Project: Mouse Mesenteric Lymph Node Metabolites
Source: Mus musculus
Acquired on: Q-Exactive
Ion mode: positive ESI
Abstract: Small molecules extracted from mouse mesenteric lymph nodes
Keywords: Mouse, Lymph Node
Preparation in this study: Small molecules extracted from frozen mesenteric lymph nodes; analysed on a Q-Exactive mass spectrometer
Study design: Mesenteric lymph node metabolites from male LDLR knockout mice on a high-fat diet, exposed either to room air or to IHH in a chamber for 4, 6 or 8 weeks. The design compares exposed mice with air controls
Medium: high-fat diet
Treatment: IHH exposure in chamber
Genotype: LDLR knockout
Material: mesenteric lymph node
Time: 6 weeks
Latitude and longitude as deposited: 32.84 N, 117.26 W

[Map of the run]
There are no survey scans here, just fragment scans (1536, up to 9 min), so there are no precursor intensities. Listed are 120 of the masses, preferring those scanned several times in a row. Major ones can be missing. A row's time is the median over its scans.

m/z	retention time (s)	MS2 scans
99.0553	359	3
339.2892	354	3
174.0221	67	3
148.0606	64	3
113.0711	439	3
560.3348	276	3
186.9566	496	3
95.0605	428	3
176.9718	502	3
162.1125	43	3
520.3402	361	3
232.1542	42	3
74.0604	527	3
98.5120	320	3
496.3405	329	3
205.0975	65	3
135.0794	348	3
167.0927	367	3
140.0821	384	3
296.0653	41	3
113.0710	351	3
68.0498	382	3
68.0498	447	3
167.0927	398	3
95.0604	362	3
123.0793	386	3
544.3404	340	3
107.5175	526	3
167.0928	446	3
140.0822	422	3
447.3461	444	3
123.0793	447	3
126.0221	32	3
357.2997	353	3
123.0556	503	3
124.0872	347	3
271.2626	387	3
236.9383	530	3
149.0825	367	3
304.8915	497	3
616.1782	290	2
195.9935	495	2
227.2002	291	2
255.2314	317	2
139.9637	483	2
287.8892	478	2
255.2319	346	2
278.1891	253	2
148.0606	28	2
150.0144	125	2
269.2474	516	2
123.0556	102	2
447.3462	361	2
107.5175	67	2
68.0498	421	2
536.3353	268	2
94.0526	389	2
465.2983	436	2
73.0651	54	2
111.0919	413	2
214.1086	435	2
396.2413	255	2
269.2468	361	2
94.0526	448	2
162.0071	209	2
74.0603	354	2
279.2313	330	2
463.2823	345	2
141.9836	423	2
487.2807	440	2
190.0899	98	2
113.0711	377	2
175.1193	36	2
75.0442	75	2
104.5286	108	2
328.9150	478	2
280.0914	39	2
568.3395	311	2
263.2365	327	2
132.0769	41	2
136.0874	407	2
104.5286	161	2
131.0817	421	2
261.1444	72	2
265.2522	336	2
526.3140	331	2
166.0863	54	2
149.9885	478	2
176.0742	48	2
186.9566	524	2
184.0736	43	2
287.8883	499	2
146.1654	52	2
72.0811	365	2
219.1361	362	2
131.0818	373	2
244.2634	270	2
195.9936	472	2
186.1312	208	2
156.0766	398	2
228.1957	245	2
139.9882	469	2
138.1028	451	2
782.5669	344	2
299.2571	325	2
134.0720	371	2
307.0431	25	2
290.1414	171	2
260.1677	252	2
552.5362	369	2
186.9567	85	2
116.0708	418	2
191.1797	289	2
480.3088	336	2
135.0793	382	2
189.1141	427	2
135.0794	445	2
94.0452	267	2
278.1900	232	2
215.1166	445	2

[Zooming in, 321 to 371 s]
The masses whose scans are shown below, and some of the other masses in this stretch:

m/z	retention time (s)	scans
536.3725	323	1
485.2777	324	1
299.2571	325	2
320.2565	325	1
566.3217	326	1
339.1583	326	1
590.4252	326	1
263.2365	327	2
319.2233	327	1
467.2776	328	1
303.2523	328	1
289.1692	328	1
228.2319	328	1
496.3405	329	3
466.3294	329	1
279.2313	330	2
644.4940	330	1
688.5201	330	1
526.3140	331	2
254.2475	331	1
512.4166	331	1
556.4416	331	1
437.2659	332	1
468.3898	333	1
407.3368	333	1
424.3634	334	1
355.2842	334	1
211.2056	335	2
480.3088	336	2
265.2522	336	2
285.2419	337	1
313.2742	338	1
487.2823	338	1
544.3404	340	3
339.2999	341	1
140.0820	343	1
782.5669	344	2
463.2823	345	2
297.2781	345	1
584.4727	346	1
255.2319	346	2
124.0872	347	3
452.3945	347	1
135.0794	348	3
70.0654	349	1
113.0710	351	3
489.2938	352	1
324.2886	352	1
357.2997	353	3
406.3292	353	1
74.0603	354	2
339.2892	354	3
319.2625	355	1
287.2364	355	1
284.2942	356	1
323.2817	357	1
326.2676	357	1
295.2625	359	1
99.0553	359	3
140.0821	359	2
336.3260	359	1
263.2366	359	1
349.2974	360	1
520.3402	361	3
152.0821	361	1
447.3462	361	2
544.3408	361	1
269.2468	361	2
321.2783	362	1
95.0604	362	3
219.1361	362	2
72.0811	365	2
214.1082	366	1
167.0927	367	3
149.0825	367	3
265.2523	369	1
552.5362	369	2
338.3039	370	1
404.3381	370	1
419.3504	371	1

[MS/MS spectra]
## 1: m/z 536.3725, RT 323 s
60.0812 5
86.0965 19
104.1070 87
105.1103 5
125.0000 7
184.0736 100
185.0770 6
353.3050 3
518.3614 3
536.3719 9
[M+H]+ of LPC 19:1, C27H54NO7P (rule-based lipid annotation).
Assigned peaks:
  60.0812: C3H10N+
  86.0965: C5H12N+
  104.1070: C5H14NO+
  125.0000: C2H6O4P+
  184.0736: C5H15NO4P+
  536.3719: C27H55NO7P+ precursor

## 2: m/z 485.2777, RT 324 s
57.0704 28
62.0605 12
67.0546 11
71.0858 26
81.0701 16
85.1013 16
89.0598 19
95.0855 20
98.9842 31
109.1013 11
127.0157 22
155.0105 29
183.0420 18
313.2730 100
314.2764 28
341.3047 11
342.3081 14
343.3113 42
Fragments with one fitting formula: 109.1013 C8H13+, 95.0855 C7H11+, 89.0598 C4H9O2+, 85.1013 C6H13+, 81.0701 C6H9+, 71.0858 C5H11+, 67.0546 C5H7+, 62.0605 C2H8NO+, 57.0704 C4H9+.

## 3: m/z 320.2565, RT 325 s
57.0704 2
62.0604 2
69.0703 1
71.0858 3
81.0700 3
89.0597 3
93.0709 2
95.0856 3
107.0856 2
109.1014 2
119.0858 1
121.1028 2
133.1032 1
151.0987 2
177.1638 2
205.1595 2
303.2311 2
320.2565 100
Level 3: NAE 18:4 | C20H33NO2 | [M+H]+.
Assigned peaks:
  57.0704: C4H9+
  62.0604: C2H8NO+
  69.0703: C5H9+
  71.0858: C5H11+
  81.0700: C6H9+
  93.0709: C7H9+
  95.0856: C7H11+
  107.0856: C8H11+
  109.1014: C8H13+
  119.0858: C9H11+
  151.0987: C9H13NO+•
  177.1638: C13H21+
  205.1595: C14H21O+
  303.2311: C20H31O2+ (loss of NH3)
  320.2565: C20H34NO2+ precursor

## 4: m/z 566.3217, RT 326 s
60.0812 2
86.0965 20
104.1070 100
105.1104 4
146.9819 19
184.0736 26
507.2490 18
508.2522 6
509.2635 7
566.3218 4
Likely formula C28H50NO7P ([M+Na]+, ion C28H50NNaO7P+).
Assigned peaks:
  86.0965: C5H12N+
  104.1070: C5H14NO+
  146.9819: C2H5NaO4P+
  507.2490: C25H41NaO7P+ (loss of C3H9N)
  509.2635: C25H43NaO7P+ (loss of C3H7N)
  566.3218: C28H50NNaO7P+ precursor

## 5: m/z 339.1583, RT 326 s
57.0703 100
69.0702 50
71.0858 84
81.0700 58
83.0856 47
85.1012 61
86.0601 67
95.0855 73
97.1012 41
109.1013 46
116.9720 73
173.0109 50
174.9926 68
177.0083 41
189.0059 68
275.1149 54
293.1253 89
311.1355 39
Fragments with one fitting formula: 109.1013 C8H13+, 97.1012 C7H13+, 95.0855 C7H11+, 86.0601 C4H8NO+, 85.1012 C6H13+, 83.0856 C6H11+, 81.0700 C6H9+, 71.0858 C5H11+, 69.0702 C5H9+, 57.0703 C4H9+.

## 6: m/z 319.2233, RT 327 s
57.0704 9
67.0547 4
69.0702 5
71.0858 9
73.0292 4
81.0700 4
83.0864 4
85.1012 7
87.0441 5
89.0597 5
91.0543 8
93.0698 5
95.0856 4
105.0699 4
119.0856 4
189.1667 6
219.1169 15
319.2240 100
Likely formula C18H32O3 ([M+Na]+, ion C18H32NaO3+).
Assigned peaks:
  57.0704: C4H9+
  67.0547: C5H7+
  69.0702: C5H9+
  71.0858: C5H11+
  73.0292: C3H5O2+
  81.0700: C6H9+
  83.0864: C6H11+
  85.1012: C6H13+
  87.0441: C4H7O2+
  91.0543: C7H7+
  93.0698: C7H9+
  95.0856: C7H11+
  105.0699: C8H9+
  119.0856: C9H11+
  319.2240: C18H32NaO3+ precursor

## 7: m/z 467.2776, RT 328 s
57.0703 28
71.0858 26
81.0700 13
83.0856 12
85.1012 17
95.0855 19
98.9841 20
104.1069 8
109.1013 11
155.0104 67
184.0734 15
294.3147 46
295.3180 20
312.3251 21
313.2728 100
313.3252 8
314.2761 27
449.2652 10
Ion formula probably C22H44O8P+.
Assigned peaks:
  57.0703: C4H9+
  71.0858: C5H11+
  81.0700: C6H9+
  83.0856: C6H11+
  85.1012: C6H13+
  95.0855: C7H11+
  98.9841: H4O4P+
  109.1013: C8H13+
  155.0104: C3H8O5P+
  313.2728: C19H37O3+
  449.2652: C22H42O7P+ (loss of H2O)

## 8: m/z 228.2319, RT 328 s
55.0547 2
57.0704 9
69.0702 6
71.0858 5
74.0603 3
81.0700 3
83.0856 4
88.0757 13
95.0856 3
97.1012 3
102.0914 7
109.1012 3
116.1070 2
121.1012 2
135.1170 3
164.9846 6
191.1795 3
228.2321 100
Tentatively Tetradecanamide, CCCCCCCCCCCCCC(N)=O or a related isomer (C14H29NO, [M+H]+).
Assigned peaks:
  55.0547: C4H7+
  57.0704: C4H9+
  69.0702: C5H9+
  71.0858: C5H11+
  74.0603: C3H8NO+
  81.0700: C6H9+
  83.0856: C6H11+
  88.0757: C4H10NO+
  95.0856: C7H11+
  97.1012: C7H13+
  102.0914: C5H12NO+
  109.1012: C8H13+
  116.1070: C6H14NO+
  121.1012: C9H13+
  228.2321: C14H30NO+ precursor
Chance of each structure for C14H29NO [M+H]+:
  Tetradecanamide, CCCCCCCCCCCCCC(N)=O 0.20
  something else 0.80

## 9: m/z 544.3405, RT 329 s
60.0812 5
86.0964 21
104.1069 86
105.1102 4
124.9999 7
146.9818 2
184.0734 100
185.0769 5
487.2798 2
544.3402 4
A weak lead: LPC 20:4, C28H50NO7P, [M+H]+.
Assigned peaks:
  60.0812: C3H10N+
  86.0964: C5H12N+
  104.1069: C5H14NO+
  124.9999: C2H6O4P+
  184.0734: C5H15NO4P+
  544.3402: C28H51NO7P+ precursor

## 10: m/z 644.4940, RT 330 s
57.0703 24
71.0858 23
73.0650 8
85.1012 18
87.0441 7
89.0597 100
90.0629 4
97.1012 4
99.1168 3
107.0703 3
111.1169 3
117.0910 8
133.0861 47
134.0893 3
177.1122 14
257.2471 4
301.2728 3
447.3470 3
Tentatively CCCCCCCCCCCCOCCOCCOCCOCCOCCOCCOCCOCCOCCOCCO or a related isomer (C32H66O11, [M+NH4]+).
Assigned peaks:
  57.0703: C4H9+
  71.0858: C5H11+
  73.0650: C4H9O+
  85.1012: C6H13+
  87.0441: C4H7O2+
  89.0597: C4H9O2+
  117.0910: C6H13O2+
  133.0861: C6H13O3+
  177.1122: C8H17O4+
  257.2471: C16H33O2+

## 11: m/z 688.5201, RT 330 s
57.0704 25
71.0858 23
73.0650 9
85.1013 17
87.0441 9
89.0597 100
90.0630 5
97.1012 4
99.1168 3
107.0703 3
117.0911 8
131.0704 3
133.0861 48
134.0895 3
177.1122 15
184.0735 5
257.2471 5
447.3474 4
Tentatively CCCCCCCCCCCCOCCOCCOCCOCCOCCOCCOCCOCCOCCOCCOCCO or a related isomer (C34H70O12, [M+NH4]+).
Assigned peaks:
  57.0704: C4H9+
  71.0858: C5H11+
  73.0650: C4H9O+
  85.1013: C6H13+
  87.0441: C4H7O2+
  89.0597: C4H9O2+
  97.1012: C7H13+
  117.0911: C6H13O2+
  133.0861: C6H13O3+
  177.1122: C8H17O4+
  257.2471: C16H33O2+

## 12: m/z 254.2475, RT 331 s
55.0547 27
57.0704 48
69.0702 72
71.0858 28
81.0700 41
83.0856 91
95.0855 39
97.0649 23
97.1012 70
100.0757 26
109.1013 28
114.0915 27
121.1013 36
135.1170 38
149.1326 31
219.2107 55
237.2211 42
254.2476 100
Likely formula C16H31NO ([M+H]+, ion C16H32NO+). Class: Fatty Acyls.
Assigned peaks:
  55.0547: C4H7+
  57.0704: C4H9+
  69.0702: C5H9+
  71.0858: C5H11+
  81.0700: C6H9+
  83.0856: C6H11+
  95.0855: C7H11+
  97.0649: C6H9O+
  97.1012: C7H13+
  100.0757: C5H10NO+
  109.1013: C8H13+
  114.0915: C6H12NO+
  121.1013: C9H13+
  135.1170: C10H15+
  219.2107: C16H27+ (loss of H2O + NH3)
  237.2211: C16H29O+ (loss of NH3)
  254.2476: C16H32NO+ precursor

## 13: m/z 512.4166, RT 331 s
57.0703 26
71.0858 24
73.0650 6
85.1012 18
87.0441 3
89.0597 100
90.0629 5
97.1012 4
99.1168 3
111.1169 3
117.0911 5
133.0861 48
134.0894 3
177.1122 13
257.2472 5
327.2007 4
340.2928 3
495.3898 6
Tentatively Dodecylheptaglycol, CCCCCCCCCCCCOCCOCCOCCOCCOCCOCCOCCO or a related isomer (C26H54O8, [M+NH4]+). Class: Organooxygen compounds.
Assigned peaks:
  57.0703: C4H9+
  71.0858: C5H11+
  73.0650: C4H9O+
  85.1012: C6H13+
  89.0597: C4H9O2+
  97.1012: C7H13+
  117.0911: C6H13O2+
  133.0861: C6H13O3+
  177.1122: C8H17O4+
  257.2472: C16H33O2+
  327.2007: C14H31O8+
  495.3898: C26H55O8+ (loss of NH3)

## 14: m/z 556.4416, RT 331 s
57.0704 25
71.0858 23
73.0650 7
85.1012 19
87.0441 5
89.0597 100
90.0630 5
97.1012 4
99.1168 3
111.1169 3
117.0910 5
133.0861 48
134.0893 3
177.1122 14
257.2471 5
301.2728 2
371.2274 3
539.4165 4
[M+NH4]+ of C28H58O9; probably Octaethylene glycol monododecyl ether, CCCCCCCCCCCCOCCOCCOCCOCCOCCOCCOCCOCCO or a near isomer. Class: Organooxygen compounds.
Assigned peaks:
  57.0704: C4H9+
  71.0858: C5H11+
  73.0650: C4H9O+
  85.1012: C6H13+
  87.0441: C4H7O2+
  89.0597: C4H9O2+
  97.1012: C7H13+
  117.0910: C6H13O2+
  133.0861: C6H13O3+
  177.1122: C8H17O4+
  257.2471: C16H33O2+

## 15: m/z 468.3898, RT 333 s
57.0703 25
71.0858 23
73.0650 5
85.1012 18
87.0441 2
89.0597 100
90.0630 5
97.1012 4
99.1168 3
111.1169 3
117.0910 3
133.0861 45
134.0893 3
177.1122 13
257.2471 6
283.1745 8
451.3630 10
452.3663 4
Tentatively Hexaethylene glycol monododecyl ether, CCCCCCCCCCCCOCCOCCOCCOCCOCCOCCO or a related isomer (C24H50O7, [M+NH4]+). Class: Organooxygen compounds.
Assigned peaks:
  57.0703: C4H9+
  71.0858: C5H11+
  73.0650: C4H9O+
  85.1012: C6H13+
  257.2471: C16H33O2+
  283.1745: C12H27O7+
  451.3630: C24H51O7+ (loss of NH3)

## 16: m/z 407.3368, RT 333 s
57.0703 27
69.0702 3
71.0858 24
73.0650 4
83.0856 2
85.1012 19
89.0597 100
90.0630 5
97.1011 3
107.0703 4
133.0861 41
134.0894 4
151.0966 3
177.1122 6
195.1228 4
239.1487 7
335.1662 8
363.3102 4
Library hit: Laureth-5; C22H46O6; [M+H]+; CCCCCCCCCCCCOCCOCCOCCOCCOCCO. The spectrum does not place double bonds or branches.
Assigned peaks:
  57.0703: C4H9+
  69.0702: C5H9+
  71.0858: C5H11+
  73.0650: C4H9O+
  83.0856: C6H11+
  85.1012: C6H13+
  97.1011: C7H13+
  151.0966: C6H15O4+
  195.1228: C8H19O5+
  239.1487: C10H23O6+

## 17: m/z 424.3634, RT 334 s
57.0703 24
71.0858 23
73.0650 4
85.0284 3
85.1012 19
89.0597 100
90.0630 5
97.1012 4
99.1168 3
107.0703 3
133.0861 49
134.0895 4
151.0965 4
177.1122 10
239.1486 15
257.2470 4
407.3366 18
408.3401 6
Elutes with scan 16, and together they fit one molecule, C22H46O6, as [M+H]+ there and [M+NH4]+ here. Tentatively Laureth-5, CCCCCCCCCCCCOCCOCCOCCOCCOCCO or a related isomer (C22H46O6, [M+NH4]+).
Assigned peaks:
  57.0703: C4H9+
  71.0858: C5H11+
  73.0650: C4H9O+
  85.1012: C6H13+
  239.1486: C10H23O6+
  407.3366: C22H47O6+ (loss of NH3)

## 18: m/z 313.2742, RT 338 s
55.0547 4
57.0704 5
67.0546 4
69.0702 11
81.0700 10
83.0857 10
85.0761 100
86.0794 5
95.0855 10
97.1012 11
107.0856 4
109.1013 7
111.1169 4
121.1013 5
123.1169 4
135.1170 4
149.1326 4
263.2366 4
Composition C19H37O3+; not identified further. Much of the strong signal is not assigned to this ion.

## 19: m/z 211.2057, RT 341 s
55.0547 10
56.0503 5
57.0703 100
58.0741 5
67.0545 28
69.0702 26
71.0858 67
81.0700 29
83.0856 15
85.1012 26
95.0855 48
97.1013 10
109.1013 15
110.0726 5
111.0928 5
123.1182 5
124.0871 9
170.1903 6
Tentatively Myristic acid, CCCCCCCCCCCCCC(=O)O or a related isomer (C14H28O2, [M+H-H2O]+). Class: Fatty Acyls.
Assigned peaks:
  55.0547: C4H7+
  57.0703: C4H9+
  67.0545: C5H7+
  69.0702: C5H9+
  71.0858: C5H11+
  81.0700: C6H9+
  83.0856: C6H11+
  85.1012: C6H13+
  95.0855: C7H11+
  97.1013: C7H13+
  109.1013: C8H13+

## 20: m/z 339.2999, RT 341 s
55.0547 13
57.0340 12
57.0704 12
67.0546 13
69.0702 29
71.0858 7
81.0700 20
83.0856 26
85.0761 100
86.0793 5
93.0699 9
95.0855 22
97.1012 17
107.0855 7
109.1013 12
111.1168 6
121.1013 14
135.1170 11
Fragments with one fitting formula: 135.1170 C10H15+, 121.1013 C9H13+, 111.1168 C8H15+, 109.1013 C8H13+, 107.0855 C8H11+, 97.1012 C7H13+, 95.0855 C7H11+, 93.0699 C7H9+, 85.0761 C4H9N2+, 83.0856 C6H11+, 81.0700 C6H9+, 71.0858 C5H11+, 69.0702 C5H9+, 67.0546 C5H7+, 57.0704 C4H9+, 57.0340 C3H5O+, 55.0547 C4H7+. Tentative formulas, best first: C20H39N2O2+, score 0.45.

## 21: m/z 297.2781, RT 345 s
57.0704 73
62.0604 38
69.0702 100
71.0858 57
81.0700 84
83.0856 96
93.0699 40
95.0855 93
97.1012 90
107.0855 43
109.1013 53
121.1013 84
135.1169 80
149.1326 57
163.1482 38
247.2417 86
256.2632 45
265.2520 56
A weak lead: FA 18:1 methyl ester, C19H36O2, [M+H]+.
Assigned peaks:
  57.0704: C4H9+
  69.0702: C5H9+
  71.0858: C5H11+
  81.0700: C6H9+
  83.0856: C6H11+
  93.0699: C7H9+
  95.0855: C7H11+
  97.1012: C7H13+
  107.0855: C8H11+
  109.1013: C8H13+
  121.1013: C9H13+
  135.1169: C10H15+
  149.1326: C11H17+
  163.1482: C12H19+
  247.2417: C18H31+
  265.2520: C18H33O+ (loss of CH4O)

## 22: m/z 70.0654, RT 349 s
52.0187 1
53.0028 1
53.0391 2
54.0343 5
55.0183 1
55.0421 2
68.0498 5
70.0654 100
Likely formula C4H7N ([M+H]+, ion C4H8N+).
Assigned peaks:
  53.0391: C4H5+ (loss of NH3)
  54.0343: C3H4N+ (loss of CH4)
  70.0654: C4H8N+ precursor
Chance of each structure for C4H7N [M+H]+:
  1-Pyrroline, C1=NCCC1 0.15
  2-methylcyclopropan-1-imine, CC1CC1=N 0.04
  something else 0.81

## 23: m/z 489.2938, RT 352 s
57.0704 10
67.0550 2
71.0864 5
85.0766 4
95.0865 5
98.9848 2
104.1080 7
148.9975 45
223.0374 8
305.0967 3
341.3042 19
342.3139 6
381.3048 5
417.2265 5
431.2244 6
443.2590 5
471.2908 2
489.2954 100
Likely formula C23H47O7P ([M+Na]+, ion C23H47NaO7P+). Class: Glycerophospholipids.
Assigned peaks:
  57.0704: C4H9+
  67.0550: C5H7+
  71.0864: C5H11+
  95.0865: C7H11+
  148.9975: C2H7NaO4P+
  341.3042: C21H41O3+
  489.2954: C23H47NaO7P+ precursor
Chance of each structure for C23H47O7P [M+Na]+:
  CCCCCCCCCCCCCCCCCC(=O)OCC(O)COP(=O)(O)OCC (in silico) 0.17
  CCCCCCCCCCCCCCCCCC(=O)OCC(O)COP(=O)(OC)OC (in silico) 0.03
  something else 0.80

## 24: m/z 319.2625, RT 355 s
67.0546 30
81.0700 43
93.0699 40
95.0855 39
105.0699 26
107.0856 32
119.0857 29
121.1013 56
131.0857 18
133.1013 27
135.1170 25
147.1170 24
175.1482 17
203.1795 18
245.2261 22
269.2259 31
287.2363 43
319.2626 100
A weak lead: FA 20:3;O methyl ester, C21H36O3, [M+H-H2O]+.
Assigned peaks:
  67.0546: C5H7+
  81.0700: C6H9+
  93.0699: C7H9+
  95.0855: C7H11+
  105.0699: C8H9+
  107.0856: C8H11+
  119.0857: C9H11+
  121.1013: C9H13+
  131.0857: C10H11+
  133.1013: C10H13+
  135.1170: C10H15+
  147.1170: C11H15+
  175.1482: C13H19+
  203.1795: C15H23+
  245.2261: C18H29+ (loss of C3H6O2)
  269.2259: C20H29+
  287.2363: C20H31O+ (loss of CH4O)
  319.2626: C21H35O2+ precursor

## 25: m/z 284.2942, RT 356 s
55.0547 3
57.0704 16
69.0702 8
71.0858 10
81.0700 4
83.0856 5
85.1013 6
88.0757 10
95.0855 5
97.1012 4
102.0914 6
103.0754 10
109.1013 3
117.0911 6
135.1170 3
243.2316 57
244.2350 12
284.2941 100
Likely formula C18H37NO ([M+H]+, ion C18H38NO+).

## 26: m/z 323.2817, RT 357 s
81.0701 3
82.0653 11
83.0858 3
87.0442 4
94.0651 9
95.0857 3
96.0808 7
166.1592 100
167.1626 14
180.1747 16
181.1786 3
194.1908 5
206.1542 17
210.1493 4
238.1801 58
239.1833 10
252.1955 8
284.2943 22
Fragments with one fitting formula: 166.1592 C11H20N+, 96.0808 C6H10N+, 94.0651 C6H8N+, 82.0653 C5H8N+.

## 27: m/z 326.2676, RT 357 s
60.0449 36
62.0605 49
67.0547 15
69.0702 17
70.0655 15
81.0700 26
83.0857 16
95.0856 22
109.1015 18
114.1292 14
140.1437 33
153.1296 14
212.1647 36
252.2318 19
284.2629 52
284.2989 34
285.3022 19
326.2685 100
Composition C19H36NO3+; not identified further.
Assigned peaks:
  60.0449: C2H6NO+
  62.0605: C2H8NO+
  67.0547: C5H7+
  69.0702: C5H9+
  70.0655: C4H8N+
  81.0700: C6H9+
  83.0857: C6H11+
  95.0856: C7H11+
  109.1015: C8H13+
  140.1437: C9H18N+
  212.1647: C12H22NO2+
  252.2318: C16H30NO+ (loss of C3H6O2)
  326.2685: C19H36NO3+ precursor

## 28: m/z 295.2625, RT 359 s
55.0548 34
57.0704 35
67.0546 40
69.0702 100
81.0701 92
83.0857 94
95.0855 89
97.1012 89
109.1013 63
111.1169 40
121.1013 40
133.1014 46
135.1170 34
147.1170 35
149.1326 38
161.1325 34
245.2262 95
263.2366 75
A weak lead: FA 18:1;O methyl ester, C19H36O3, [M+H-H2O]+.
Assigned peaks:
  55.0548: C4H7+
  57.0704: C4H9+
  67.0546: C5H7+
  69.0702: C5H9+
  81.0701: C6H9+
  83.0857: C6H11+
  95.0855: C7H11+
  97.1012: C7H13+
  109.1013: C8H13+
  111.1169: C8H15+
  121.1013: C9H13+
  133.1014: C10H13+
  135.1170: C10H15+
  147.1170: C11H15+
  149.1326: C11H17+
  161.1325: C12H17+
  245.2262: C18H29+
  263.2366: C18H31O+ (loss of CH4O)

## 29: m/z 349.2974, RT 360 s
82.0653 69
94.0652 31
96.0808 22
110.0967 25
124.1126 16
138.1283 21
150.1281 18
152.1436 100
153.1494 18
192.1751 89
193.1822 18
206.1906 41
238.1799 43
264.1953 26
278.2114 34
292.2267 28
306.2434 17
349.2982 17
Fragments with one fitting formula: 152.1436 C10H18N+, 150.1281 C10H16N+, 138.1283 C9H16N+, 124.1126 C8H14N+, 110.0967 C7H12N+, 96.0808 C6H10N+, 94.0652 C6H8N+, 82.0653 C5H8N+.

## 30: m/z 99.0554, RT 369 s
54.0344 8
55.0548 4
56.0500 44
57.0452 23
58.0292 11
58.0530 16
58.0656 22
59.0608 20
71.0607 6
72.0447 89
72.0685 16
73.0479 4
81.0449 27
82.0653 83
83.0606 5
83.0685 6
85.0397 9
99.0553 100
Likely formula C4H6N2O ([M+H]+, ion C4H7N2O+).
Assigned peaks:
  54.0344: C3H4N+ (loss of CH3NO)
  56.0500: C3H6N+ (loss of HNCO)
  57.0452: C2H5N2+ (loss of C2H2O)
  58.0292: C2H4NO+ (loss of C2H3N)
  71.0607: C3H7N2+ (loss of CO)
  72.0447: C3H6NO+ (loss of HCN)
  81.0449: C4H5N2+ (loss of H2O)
  85.0397: C3H5N2O+ (loss of CH2)
  99.0553: C4H7N2O+ precursor

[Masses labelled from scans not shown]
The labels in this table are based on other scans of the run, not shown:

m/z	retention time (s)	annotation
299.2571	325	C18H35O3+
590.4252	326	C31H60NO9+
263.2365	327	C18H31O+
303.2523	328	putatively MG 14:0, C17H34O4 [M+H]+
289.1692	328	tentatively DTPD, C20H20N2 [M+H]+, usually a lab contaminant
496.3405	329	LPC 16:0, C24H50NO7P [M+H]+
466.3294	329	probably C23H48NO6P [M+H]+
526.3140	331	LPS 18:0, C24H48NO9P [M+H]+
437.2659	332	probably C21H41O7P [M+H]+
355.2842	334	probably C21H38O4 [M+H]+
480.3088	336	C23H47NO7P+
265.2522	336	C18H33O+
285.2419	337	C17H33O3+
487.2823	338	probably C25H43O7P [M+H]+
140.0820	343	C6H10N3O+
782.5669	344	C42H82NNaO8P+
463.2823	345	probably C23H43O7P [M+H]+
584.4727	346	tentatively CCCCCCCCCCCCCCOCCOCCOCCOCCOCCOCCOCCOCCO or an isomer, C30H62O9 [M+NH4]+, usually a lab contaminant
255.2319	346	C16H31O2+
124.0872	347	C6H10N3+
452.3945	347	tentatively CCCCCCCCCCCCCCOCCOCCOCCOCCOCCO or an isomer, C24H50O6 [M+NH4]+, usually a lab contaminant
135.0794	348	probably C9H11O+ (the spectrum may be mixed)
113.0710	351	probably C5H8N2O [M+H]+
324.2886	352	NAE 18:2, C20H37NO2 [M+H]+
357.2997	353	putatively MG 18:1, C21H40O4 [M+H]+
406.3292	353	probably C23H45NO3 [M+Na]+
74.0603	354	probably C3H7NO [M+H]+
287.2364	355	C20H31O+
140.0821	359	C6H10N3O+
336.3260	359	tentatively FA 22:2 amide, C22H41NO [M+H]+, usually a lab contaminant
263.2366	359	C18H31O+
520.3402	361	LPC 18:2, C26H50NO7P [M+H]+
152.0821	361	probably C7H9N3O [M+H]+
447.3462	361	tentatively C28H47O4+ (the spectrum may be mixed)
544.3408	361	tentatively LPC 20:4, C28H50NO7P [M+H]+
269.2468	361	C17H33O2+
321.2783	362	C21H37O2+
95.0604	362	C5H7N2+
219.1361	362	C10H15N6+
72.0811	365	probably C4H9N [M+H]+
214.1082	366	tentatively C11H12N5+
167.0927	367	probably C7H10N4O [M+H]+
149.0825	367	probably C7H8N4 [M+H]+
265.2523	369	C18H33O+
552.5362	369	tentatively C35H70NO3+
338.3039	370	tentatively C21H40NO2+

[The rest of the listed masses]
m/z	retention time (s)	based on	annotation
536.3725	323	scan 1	LPC 19:1, C27H54NO7P [M+H]+
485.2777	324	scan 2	no label
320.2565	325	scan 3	NAE 18:4, C20H33NO2 [M+H]+
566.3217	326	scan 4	probably C28H50NO7P [M+Na]+
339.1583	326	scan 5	no label
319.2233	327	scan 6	probably C18H32O3 [M+Na]+
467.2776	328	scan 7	tentatively C22H44O8P+
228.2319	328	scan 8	tentatively Tetradecanamide or an isomer, C14H29NO [M+H]+, usually a lab contaminant
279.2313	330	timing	probably [M+H-H2O]+ of the molecule that gives 319.2233 (C18H32O3)
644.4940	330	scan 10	tentatively CCCCCCCCCCCCOCCOCCOCCOCCOCCOCCOCCOCCOCCOCCO or an isomer, C32H66O11 [M+NH4]+, usually a lab contaminant
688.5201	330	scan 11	tentatively CCCCCCCCCCCCOCCOCCOCCOCCOCCOCCOCCOCCOCCOCCOCCO or an isomer, C34H70O12 [M+NH4]+, usually a lab contaminant
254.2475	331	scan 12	probably C16H31NO [M+H]+
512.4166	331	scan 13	tentatively Dodecylheptaglycol or an isomer, C26H54O8 [M+NH4]+, usually a lab contaminant
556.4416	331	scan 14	likely Octaethylene glycol monododecyl ether or an isomer, C28H58O9 [M+NH4]+, usually a lab contaminant
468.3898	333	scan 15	tentatively Hexaethylene glycol monododecyl ether or an isomer, C24H50O7 [M+NH4]+, usually a lab contaminant
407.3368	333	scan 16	putatively Laureth-5 or an isomer, C22H46O6 [M+H]+, usually a lab contaminant
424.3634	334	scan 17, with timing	probably [M+NH4]+ of the molecule that gives 407.3368 (putatively Laureth-5 or an isomer), usually a lab contaminant
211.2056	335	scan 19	tentatively Myristic acid or an isomer, C14H28O2 [M+H-H2O]+
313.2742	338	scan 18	probably C19H37O3+ (the spectrum may be mixed)
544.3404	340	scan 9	tentatively LPC 20:4, C28H50NO7P [M+H]+
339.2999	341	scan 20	no label
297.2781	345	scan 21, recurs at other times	tentatively FA 18:1 methyl ester, C19H36O2 [M+H]+ (perhaps background, or a peak's tail)
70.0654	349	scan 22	probably C4H7N [M+H]+
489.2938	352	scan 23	probably C23H47O7P [M+Na]+
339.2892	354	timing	probably [M+H-H2O]+ of the molecule that gives 357.2997 (putatively MG 18:1)
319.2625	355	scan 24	tentatively FA 20:3;O methyl ester, C21H36O3 [M+H-H2O]+
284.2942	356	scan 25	probably C18H37NO [M+H]+
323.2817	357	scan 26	no label
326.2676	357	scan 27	C19H36NO3+
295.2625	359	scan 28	tentatively FA 18:1;O methyl ester, C19H36O3 [M+H-H2O]+
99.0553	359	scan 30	probably C4H6N2O [M+H]+
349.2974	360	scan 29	no label
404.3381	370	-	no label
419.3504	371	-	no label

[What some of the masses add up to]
- At 327 s, 2 masses probably come from one molecule, C18H32O3: 319.2233 [M+Na]+ and 279.2313 [M+H-H2O]+.
- At 333 s, 2 masses probably come from one molecule, putatively Laureth-5 or an isomer (C22H46O6), usually a lab contaminant: 407.3368 [M+H]+ and 424.3634 [M+NH4]+.
- At 353 s, 2 masses probably come from one molecule, putatively MG 18:1 (C21H40O4): 357.2997 [M+H]+ and 339.2892 [M+H-H2O]+.